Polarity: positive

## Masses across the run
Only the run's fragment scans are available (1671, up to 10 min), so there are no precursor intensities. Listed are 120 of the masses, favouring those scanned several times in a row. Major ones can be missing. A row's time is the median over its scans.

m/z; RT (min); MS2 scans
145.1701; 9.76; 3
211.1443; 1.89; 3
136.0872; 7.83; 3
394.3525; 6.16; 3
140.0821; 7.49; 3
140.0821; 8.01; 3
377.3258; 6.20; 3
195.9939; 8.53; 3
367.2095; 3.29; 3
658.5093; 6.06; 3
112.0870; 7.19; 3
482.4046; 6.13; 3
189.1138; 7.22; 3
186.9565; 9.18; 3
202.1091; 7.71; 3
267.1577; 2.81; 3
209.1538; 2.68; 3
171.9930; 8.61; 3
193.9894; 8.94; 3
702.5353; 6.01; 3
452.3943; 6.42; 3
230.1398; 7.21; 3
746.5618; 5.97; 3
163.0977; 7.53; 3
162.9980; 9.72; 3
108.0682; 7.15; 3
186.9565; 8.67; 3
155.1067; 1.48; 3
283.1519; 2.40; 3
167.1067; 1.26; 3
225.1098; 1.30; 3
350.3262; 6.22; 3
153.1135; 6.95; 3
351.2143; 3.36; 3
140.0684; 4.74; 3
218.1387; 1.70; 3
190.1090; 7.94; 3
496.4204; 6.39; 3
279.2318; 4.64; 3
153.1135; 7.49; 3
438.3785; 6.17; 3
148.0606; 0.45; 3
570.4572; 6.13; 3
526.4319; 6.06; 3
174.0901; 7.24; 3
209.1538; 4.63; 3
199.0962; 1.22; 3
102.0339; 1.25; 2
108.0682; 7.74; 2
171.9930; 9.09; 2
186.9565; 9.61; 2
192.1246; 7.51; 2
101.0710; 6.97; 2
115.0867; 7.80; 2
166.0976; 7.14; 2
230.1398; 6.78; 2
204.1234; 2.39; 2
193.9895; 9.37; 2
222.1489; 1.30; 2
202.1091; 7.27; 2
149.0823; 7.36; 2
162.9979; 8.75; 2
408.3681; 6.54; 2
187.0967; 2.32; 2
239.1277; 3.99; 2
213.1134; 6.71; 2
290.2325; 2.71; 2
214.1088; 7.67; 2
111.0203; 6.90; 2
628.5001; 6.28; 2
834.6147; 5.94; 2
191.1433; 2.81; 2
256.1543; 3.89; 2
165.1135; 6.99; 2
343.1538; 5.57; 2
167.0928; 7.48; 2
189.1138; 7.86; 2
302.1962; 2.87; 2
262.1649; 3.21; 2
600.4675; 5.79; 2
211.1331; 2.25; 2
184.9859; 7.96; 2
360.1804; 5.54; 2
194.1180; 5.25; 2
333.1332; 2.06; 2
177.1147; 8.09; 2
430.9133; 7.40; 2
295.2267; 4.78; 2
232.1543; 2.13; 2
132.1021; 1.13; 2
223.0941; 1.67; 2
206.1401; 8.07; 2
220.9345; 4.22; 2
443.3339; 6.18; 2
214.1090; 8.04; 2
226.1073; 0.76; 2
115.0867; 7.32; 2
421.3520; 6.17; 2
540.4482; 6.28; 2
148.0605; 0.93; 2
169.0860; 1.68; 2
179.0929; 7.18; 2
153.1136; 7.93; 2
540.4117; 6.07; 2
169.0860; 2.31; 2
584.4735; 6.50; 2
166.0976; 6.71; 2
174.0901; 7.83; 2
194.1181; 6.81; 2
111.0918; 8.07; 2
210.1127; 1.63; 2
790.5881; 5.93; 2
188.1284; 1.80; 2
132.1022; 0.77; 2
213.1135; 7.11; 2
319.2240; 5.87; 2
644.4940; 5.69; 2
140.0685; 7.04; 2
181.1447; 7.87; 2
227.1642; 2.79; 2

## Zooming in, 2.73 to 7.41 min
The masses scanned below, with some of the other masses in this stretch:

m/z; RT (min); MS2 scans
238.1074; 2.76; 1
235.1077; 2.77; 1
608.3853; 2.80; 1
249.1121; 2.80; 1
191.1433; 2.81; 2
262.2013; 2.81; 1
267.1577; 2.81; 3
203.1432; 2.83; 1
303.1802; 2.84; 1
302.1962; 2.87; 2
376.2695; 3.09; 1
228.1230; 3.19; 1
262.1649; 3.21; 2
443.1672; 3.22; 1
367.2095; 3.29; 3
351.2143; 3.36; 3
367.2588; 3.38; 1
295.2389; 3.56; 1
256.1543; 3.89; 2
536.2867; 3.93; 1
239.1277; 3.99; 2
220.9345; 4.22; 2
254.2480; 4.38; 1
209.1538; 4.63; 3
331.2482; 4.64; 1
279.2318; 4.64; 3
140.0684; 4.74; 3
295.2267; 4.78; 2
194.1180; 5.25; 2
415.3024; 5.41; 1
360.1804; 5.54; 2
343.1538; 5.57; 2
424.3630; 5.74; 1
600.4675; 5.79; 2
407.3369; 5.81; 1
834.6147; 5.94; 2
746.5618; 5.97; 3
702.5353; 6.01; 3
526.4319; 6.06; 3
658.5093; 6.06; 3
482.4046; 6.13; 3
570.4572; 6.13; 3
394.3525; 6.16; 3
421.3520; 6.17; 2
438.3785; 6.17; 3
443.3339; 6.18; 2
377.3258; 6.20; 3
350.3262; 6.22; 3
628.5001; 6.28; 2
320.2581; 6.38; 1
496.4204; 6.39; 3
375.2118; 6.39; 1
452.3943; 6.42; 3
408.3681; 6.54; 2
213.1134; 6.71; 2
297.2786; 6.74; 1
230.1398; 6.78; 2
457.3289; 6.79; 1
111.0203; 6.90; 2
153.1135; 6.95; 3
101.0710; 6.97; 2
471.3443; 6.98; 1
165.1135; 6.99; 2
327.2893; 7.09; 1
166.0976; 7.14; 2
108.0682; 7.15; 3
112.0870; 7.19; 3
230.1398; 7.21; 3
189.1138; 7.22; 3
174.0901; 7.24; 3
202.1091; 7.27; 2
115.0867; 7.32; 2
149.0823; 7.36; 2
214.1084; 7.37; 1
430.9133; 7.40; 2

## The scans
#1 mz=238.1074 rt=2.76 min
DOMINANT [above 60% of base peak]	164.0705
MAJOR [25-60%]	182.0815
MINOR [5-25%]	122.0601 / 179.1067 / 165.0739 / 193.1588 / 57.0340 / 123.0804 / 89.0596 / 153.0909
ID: C12H16NO4+; most likely C12H15NO4 as [M+H]+. No structure assigned. Confidence 0.97.
Structure candidates for C12H15NO4 [M+H]+, most likely first:
  CCC(=O)Nc1cc(CCC(=O)O)ccc1O (in silico): 12%
  none of these: 88%
Fragment ions:
  m/z 57.0340 C3H5O+
  m/z 89.0596 C4H9O2+
  m/z 122.0601 C7H8NO+
  m/z 123.0804 C8H11O+
  m/z 153.0909 C9H13O2+ (C3H3NO2 lost)
  m/z 164.0705 C9H10NO2+ (C3H6O2 lost)
  m/z 179.1067 C11H15O2+ (CHNO2 lost)
  m/z 182.0815 C9H12NO3+ (C3H4O lost)

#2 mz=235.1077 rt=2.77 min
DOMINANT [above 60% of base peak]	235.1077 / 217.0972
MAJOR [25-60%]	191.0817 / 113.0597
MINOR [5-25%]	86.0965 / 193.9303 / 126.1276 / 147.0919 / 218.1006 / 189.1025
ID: Ion formula C12H15N2O3+; adduct and structure open. Confidence 0.99.
Structure candidates for C12H14N2O3 [M+H]+, most likely first:
  4-(2-hydroxyethyl)-6,7-dimethyl-1H-quinoxaline-2,3-dione, Cc1cc2[nH]c(=O)c(=O)n(CCO)c2cc1C: 14%
  none of these: 86%
Fragment ions:
  m/z 113.0597 C6H9O2+
  m/z 147.0919 C9H11N2+ (C3H4O3 lost)
  m/z 189.1025 C11H13N2O+ (CH2O2 lost)
  m/z 191.0817 C10H11N2O2+ (C2H4O lost)
  m/z 217.0972 C12H13N2O2+ (H2O lost)
  m/z 235.1077 C12H15N2O3+ precursor

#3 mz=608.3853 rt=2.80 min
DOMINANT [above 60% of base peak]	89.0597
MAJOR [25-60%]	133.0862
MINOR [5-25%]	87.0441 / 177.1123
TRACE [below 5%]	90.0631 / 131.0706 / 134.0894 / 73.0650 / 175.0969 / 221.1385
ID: Level 3: C26H54O14 | [M+NH4]+ | HO-PEG13-OH or isomer | OCCOCCOCCOCCOCCOCCOCCOCCOCCOCCOCCOCCOCCO.
Fragment ions:
  m/z 73.0650 C4H9O+
  m/z 87.0441 C4H7O2+
  m/z 89.0597 C4H9O2+
  m/z 133.0862 C6H13O3+
  m/z 177.1123 C8H17O4+
  m/z 221.1385 C10H21O5+

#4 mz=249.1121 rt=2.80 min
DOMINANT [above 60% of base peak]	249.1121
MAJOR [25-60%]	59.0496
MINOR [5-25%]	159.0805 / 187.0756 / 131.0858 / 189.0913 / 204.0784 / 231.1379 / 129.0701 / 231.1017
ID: Ion formula C14H17O4+; adduct and structure open. Confidence 1.00.
Fragment ions:
  m/z 59.0496 C3H7O+
  m/z 129.0701 C10H9+
  m/z 131.0858 C10H11+
  m/z 159.0805 C11H11O+ (C3H6O3 lost)
  m/z 187.0756 C12H11O2+ (C2H6O2 lost)
  m/z 189.0913 C12H13O2+ (C2H4O2 lost)
  m/z 204.0784 C12H12O3+•
  m/z 231.1017 C14H15O3+ (H2O lost)
  m/z 249.1121 C14H17O4+ precursor

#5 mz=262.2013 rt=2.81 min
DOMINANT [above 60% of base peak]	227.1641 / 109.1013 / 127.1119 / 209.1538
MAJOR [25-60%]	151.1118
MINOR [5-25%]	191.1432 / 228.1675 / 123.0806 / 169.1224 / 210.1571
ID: C13H28NO4+; most likely C13H24O4 as [M+NH4]+. No structure assigned. Confidence 0.99.
Structure candidates for C13H24O4 [M+NH4]+, most likely first:
  CC(=O)CCC(O)C1(C)CCC(C(C)(C)O)O1: 11%
  none of these: 89%
Fragment ions:
  m/z 109.1013 C8H13+
  m/z 123.0806 C8H11O+
  m/z 127.1119 C8H15O+
  m/z 151.1118 C10H15O+
  m/z 169.1224 C10H17O2+
  m/z 191.1432 C13H19O+
  m/z 209.1538 C13H21O2+ (2 H2O + NH3 lost)
  m/z 227.1641 C13H23O3+ (H2O + NH3 lost)

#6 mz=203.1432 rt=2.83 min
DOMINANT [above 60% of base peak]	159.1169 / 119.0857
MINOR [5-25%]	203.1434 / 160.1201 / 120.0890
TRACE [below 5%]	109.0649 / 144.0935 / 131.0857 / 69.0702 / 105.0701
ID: Ion formula C14H19O+; adduct and structure open. Confidence 0.99.
Fragment ions:
  m/z 109.0649 C7H9O+ (C7H10 lost)
  m/z 119.0857 C9H11+ (C5H8O lost)
  m/z 159.1169 C12H15+ (C2H4O lost)
  m/z 203.1434 C14H19O+ precursor

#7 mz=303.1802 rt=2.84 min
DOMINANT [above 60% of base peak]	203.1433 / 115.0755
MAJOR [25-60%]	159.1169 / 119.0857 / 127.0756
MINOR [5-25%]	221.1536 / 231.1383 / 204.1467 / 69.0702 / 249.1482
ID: C15H27O6+; most likely C15H26O6 as [M+H]+. No structure assigned. Confidence 0.73.
Fragment ions:
  m/z 69.0702 C5H9+
  m/z 115.0755 C6H11O2+
  m/z 119.0857 C9H11+
  m/z 127.0756 C7H11O2+
  m/z 159.1169 C12H15+
  m/z 203.1433 C14H19O+
  m/z 221.1536 C14H21O2+
  m/z 231.1383 C15H19O2+
  m/z 249.1482 C15H21O3+ (3 H2O lost)

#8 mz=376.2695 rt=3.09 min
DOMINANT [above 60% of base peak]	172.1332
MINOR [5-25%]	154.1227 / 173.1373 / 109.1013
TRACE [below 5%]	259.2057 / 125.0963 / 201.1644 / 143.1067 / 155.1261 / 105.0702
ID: Best ion formula, uncertain: C19H38NO6+. Another ion of the same compound would help confirm this. Confidence 0.56.
Fragment ions:
  m/z 109.1013 C8H13+
  m/z 125.0963 C8H13O+
  m/z 143.1067 C8H15O2+
  m/z 154.1227 C9H16NO+
  m/z 172.1332 C9H18NO2+
  m/z 201.1644 C15H21+
  m/z 259.2057 C18H27O+

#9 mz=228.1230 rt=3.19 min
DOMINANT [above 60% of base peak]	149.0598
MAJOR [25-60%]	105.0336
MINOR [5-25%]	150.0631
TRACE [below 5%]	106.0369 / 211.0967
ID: [M+NH4]+ of C11H14O4, probably 2-(2-Hydroxyethoxy)ethyl benzoate, O=C(OCCOCCO)c1ccccc1. Confidence 0.82. Class: Benzene and substituted derivatives.
Structure candidates for C11H14O4 [M+NH4]+, most likely first:
  2-(2-Hydroxyethoxy)ethyl benzoate, O=C(OCCOCCO)c1ccccc1: 82%
  none of these: 18%
Fragment ions:
  m/z 105.0336 C7H5O+ benzoyl
  m/z 149.0598 C9H9O2+ (*CCOC(=O)c1ccccc1)

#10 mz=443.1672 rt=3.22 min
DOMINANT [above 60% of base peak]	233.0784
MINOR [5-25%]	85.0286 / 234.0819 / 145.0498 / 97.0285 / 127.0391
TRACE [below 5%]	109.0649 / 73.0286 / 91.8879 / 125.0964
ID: Comes out with scan 9, and the two masses fit one molecule, C11H14O4, as [M+NH4]+ there and [2M+Na]+ here. The ion is then C22H28NaO8+.
Fragment ions:
  m/z 85.0286 C4H5O2+
  m/z 97.0285 C5H5O2+
  m/z 127.0391 C6H7O3+
  m/z 145.0498 C6H9O4+
  m/z 233.0784 C11H14NaO4+

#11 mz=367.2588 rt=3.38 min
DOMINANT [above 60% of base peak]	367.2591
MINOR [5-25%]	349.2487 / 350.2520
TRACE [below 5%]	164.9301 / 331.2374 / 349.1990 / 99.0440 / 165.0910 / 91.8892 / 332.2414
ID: C20H35N2O4+; most likely C20H34N2O4 as [M+H]+. No structure assigned. Confidence 0.81.
Structure candidates for C20H34N2O4 [M+H]+, most likely first:
  CCCCCCC1CCC2(NC(=O)NC2=O)C1CCCCCCC(=O)O: 21%
  O=C(CN1CCCC(C(=O)C2CCCCC2)C1)C1CCC(N(O)O)CC1: 3%
  none of these: 76%
Fragment ions:
  m/z 99.0440 C5H7O2+
  m/z 165.0910 C10H13O2+
  m/z 331.2374 C20H31N2O2+ (2 H2O lost)
  m/z 349.2487 C20H33N2O3+ (H2O lost)
  m/z 367.2591 C20H35N2O4+ precursor

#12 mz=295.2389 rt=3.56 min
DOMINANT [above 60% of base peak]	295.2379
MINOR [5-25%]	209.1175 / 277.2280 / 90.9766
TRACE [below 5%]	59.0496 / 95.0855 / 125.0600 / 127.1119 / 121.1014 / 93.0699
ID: Mass differences fit H2O to 277.2280. Low-mass fragments fit 127.1119 C8H15O+, 125.0600 C7H9O2+, 121.1014 C9H13+, 95.0855 C7H11+, 93.0699 C7H9+, 59.0496 C3H7O+.

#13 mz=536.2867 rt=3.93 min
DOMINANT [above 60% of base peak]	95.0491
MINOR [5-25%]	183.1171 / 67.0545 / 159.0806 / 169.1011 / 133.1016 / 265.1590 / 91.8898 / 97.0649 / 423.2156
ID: Low-mass fragments fit 169.1011 C13H13+, 133.1016 C10H13+, 97.0649 C6H9O+, 95.0491 C6H7O+, 67.0545 C5H7+. Candidate ion formulas, none certain: C28H42NO9+ 0.13.

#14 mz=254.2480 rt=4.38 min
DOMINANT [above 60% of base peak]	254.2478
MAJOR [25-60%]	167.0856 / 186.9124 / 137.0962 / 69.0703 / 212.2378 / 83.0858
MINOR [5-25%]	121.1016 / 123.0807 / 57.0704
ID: Ion formula C16H32NO+; adduct and structure open. A better scan would help confirm this. Confidence 0.97.
Fragment ions:
  m/z 57.0704 C4H9+
  m/z 69.0703 C5H9+
  m/z 83.0858 C6H11+
  m/z 121.1016 C9H13+
  m/z 123.0807 C8H11O+
  m/z 137.0962 C9H13O+
  m/z 212.2378 C14H30N+ (C2H2O lost)
  m/z 254.2478 C16H32NO+ precursor

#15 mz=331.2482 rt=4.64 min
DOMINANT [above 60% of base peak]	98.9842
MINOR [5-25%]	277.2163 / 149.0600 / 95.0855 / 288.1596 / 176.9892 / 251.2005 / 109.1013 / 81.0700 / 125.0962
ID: C18H35O5+; most likely C18H34O5 as [M+H]+. No structure assigned. Some main peaks are unassigned, so the spectrum may be mixed.

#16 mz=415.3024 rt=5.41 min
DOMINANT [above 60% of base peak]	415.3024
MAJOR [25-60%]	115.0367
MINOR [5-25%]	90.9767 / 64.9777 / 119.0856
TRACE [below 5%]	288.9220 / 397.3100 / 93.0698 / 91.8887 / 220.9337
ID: Low-mass fragments fit 119.0856 C9H11+, 93.0698 C7H9+.

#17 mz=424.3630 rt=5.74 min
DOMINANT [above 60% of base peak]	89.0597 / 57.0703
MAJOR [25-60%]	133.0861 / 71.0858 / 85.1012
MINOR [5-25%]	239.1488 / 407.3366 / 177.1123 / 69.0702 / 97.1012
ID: [M+NH4]+ of C22H46O6; a weak lead is Laureth-5, CCCCCCCCCCCCOCCOCCOCCOCCOCCO or something close to it. Confidence 0.69. Class: Organooxygen compounds.
Fragment ions:
  m/z 57.0703 C4H9+
  m/z 69.0702 C5H9+
  m/z 71.0858 C5H11+
  m/z 85.1012 C6H13+
  m/z 97.1012 C7H13+
  m/z 239.1488 C10H23O6+
  m/z 407.3366 C22H47O6+ (NH3 lost)

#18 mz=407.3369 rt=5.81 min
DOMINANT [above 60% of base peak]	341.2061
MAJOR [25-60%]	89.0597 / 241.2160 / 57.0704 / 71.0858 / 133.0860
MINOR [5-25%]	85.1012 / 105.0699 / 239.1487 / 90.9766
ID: Elutes with scan 17, and the two masses fit one molecule, C22H46O6, as [M+NH4]+ there and [M+H]+ here. The ion is then C22H47O6+.
Fragment ions:
  m/z 57.0704 C4H9+
  m/z 71.0858 C5H11+
  m/z 85.1012 C6H13+
  m/z 105.0699 C8H9+
  m/z 239.1487 C10H23O6+

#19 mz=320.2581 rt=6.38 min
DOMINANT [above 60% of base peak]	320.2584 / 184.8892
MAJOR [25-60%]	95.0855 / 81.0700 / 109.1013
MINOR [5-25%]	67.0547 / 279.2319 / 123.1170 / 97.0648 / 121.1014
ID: Ion formula C20H34NO2+; adduct and structure open. Confidence 1.00.
Fragment ions:
  m/z 67.0547 C5H7+
  m/z 81.0700 C6H9+
  m/z 95.0855 C7H11+
  m/z 97.0648 C6H9O+
  m/z 109.1013 C8H13+
  m/z 121.1014 C9H13+
  m/z 123.1170 C9H15+
  m/z 279.2319 C18H31O2+ (C2H3N lost)
  m/z 320.2584 C20H34NO2+ precursor

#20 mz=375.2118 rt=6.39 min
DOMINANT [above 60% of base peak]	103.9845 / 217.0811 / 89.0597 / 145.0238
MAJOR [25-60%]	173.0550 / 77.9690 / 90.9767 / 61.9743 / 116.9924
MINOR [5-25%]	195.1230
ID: Low-mass fragments fit 89.0597 C4H9O2+.

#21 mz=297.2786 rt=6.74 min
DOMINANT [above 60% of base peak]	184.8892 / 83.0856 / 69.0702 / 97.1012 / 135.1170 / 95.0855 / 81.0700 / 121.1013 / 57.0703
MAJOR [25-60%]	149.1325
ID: Ion formula C19H37O2+; adduct and structure open. Confidence 0.99. Class: Fatty Acyls.
Fragment ions:
  m/z 57.0703 C4H9+
  m/z 69.0702 C5H9+
  m/z 81.0700 C6H9+
  m/z 83.0856 C6H11+
  m/z 95.0855 C7H11+
  m/z 97.1012 C7H13+
  m/z 121.1013 C9H13+
  m/z 135.1170 C10H15+
  m/z 149.1325 C11H17+

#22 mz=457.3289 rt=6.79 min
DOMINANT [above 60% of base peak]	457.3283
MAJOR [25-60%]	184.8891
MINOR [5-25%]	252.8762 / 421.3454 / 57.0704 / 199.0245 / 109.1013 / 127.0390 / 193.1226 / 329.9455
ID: Low-mass fragments fit 127.0390 C6H7O3+, 109.1013 C8H13+, 57.0704 C4H9+.

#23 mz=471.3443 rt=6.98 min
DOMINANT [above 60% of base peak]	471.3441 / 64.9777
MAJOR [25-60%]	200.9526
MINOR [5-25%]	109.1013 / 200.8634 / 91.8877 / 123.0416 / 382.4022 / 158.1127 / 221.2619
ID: Low-mass fragments fit 109.1013 C8H13+.

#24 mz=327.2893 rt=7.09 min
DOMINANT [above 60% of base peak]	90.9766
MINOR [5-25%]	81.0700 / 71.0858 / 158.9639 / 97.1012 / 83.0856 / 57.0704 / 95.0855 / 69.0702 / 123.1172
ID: C20H39O3+; most likely C20H38O3 as [M+H]+. No structure assigned. Some main peaks are unassigned, so the spectrum may be mixed.

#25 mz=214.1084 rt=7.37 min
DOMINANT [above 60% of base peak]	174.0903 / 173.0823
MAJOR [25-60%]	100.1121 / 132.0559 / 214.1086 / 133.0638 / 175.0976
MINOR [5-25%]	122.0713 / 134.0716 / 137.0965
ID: Best ion formula, uncertain: C11H12N5+. A better scan would help confirm this. Confidence 0.83.
Fragment ions:
  m/z 122.0713 C6H8N3+ (C5H4N2 lost)
  m/z 132.0559 C7H6N3+ (C4H6N2 lost)
  m/z 133.0638 C7H7N3+•
  m/z 134.0716 C7H8N3+ (C4H4N2 lost)
  m/z 173.0823 C9H9N4+ (C2H3N lost)
  m/z 174.0903 C9H10N4+•
  m/z 175.0976 C9H11N4+ (C2HN lost)
  m/z 214.1086 C11H12N5+ precursor

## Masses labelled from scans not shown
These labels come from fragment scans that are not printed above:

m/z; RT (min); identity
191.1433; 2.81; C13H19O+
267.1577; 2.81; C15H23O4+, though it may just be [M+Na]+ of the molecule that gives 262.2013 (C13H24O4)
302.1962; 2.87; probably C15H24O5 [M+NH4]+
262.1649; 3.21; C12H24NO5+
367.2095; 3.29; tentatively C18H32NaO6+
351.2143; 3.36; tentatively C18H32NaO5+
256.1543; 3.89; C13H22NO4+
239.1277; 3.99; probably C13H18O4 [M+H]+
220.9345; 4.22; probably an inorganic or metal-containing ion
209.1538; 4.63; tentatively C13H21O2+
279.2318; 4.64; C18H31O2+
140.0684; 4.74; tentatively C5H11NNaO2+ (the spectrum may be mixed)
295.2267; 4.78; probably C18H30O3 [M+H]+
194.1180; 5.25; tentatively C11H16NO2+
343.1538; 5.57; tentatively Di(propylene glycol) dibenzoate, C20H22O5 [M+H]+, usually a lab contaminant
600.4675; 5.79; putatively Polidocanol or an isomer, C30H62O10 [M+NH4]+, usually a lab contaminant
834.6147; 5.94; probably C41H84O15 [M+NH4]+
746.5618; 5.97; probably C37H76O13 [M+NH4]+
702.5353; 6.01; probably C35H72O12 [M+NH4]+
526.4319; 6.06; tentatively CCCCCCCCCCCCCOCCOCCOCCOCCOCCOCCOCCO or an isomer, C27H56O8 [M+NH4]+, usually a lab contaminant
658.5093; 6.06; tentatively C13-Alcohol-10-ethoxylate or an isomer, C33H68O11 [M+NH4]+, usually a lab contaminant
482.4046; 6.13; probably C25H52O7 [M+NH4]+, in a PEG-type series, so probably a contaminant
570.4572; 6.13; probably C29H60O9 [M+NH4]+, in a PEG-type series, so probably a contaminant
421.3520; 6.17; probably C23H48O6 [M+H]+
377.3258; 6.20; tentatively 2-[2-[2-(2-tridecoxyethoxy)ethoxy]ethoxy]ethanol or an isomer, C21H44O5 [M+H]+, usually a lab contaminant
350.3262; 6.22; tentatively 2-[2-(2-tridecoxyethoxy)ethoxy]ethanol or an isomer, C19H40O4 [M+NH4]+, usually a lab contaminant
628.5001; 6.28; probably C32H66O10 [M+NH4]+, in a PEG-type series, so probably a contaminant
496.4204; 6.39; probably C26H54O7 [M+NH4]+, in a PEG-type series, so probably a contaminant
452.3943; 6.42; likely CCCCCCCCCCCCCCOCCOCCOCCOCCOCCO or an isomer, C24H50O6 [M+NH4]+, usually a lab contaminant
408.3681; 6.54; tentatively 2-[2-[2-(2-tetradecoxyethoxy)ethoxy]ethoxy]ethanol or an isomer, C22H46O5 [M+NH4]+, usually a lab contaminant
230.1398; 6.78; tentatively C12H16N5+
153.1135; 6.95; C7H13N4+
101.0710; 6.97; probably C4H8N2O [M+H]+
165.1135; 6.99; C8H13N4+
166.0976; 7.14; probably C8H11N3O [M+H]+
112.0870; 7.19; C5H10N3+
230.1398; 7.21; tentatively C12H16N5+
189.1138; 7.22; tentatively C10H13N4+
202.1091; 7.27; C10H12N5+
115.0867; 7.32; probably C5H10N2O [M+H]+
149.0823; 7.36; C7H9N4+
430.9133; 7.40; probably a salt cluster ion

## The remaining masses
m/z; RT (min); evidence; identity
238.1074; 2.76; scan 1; probably C12H15NO4 [M+H]+
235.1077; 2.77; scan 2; C12H15N2O3+
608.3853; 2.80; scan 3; tentatively HO-PEG13-OH or an isomer, C26H54O14 [M+NH4]+, usually a lab contaminant
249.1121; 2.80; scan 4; C14H17O4+
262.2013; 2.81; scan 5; probably C13H24O4 [M+NH4]+
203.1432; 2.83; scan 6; C14H19O+
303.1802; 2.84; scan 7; probably C15H26O6 [M+H]+
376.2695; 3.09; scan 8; tentatively C19H38NO6+
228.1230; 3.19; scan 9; likely 2-(2-Hydroxyethoxy)ethyl benzoate, C11H14O4 [M+NH4]+, usually a lab contaminant
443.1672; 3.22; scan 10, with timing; probably [2M+Na]+ of the molecule that gives 228.1230 (likely 2-(2-Hydroxyethoxy)ethyl benzoate), usually a lab contaminant
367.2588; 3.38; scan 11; probably C20H34N2O4 [M+H]+
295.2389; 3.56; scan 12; no label
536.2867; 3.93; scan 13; no label
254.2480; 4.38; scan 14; probably C16H32NO+
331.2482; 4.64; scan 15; probably C18H34O5 [M+H]+ (the spectrum may be mixed)
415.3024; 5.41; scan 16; no label
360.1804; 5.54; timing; probably [M+NH4]+ of the molecule that gives 343.1538 (tentatively Di(propylene glycol) dibenzoate), usually a lab contaminant
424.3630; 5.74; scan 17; tentatively Laureth-5 or an isomer, C22H46O6 [M+NH4]+, usually a lab contaminant
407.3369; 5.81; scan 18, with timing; probably [M+H]+ of the molecule that gives 424.3630 (tentatively Laureth-5 or an isomer), usually a lab contaminant
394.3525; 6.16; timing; probably [M+NH4]+ of the molecule that gives 377.3258 (C21H44O5), usually a lab contaminant
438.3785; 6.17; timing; probably [M+NH4]+ of the molecule that gives 421.3520 (C23H48O6)
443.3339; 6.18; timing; probably [M+Na]+ of the molecule that gives 421.3520 (C23H48O6)
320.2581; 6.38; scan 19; C20H34NO2+
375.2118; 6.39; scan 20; no label
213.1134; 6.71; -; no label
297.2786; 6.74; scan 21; C19H37O2+
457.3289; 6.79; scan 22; no label
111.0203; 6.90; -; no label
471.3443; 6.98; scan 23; no label
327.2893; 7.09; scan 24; probably C20H38O3 [M+H]+ (the spectrum may be mixed)
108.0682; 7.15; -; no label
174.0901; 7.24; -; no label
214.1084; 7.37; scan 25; tentatively C11H12N5+

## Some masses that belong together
- At 3.19 min, 2 masses probably come from one molecule, likely 2-(2-Hydroxyethoxy)ethyl benzoate (C11H14O4), usually a lab contaminant: 228.1230 [M+NH4]+ and 443.1672 [2M+Na]+.
- At 5.57 min, 2 masses probably come from one molecule, tentatively Di(propylene glycol) dibenzoate (C20H22O5), usually a lab contaminant: 343.1538 [M+H]+ and 360.1804 [M+NH4]+.
- At 5.74 min, 2 masses probably come from one molecule, tentatively Laureth-5 or an isomer (C22H46O6), usually a lab contaminant: 424.3630 [M+NH4]+ and 407.3369 [M+H]+.
- At 6.17 min, 3 masses probably come from one molecule, C23H48O6: 421.3520 [M+H]+, 443.3339 [M+Na]+ and 438.3785 [M+NH4]+.
- At 6.20 min, 2 masses probably come from one molecule, tentatively 2-[2-[2-(2-tridecoxyethoxy)ethoxy]ethoxy]ethanol or an isomer (C21H44O5), usually a lab contaminant: 377.3258 [M+H]+ and 394.3525 [M+NH4]+.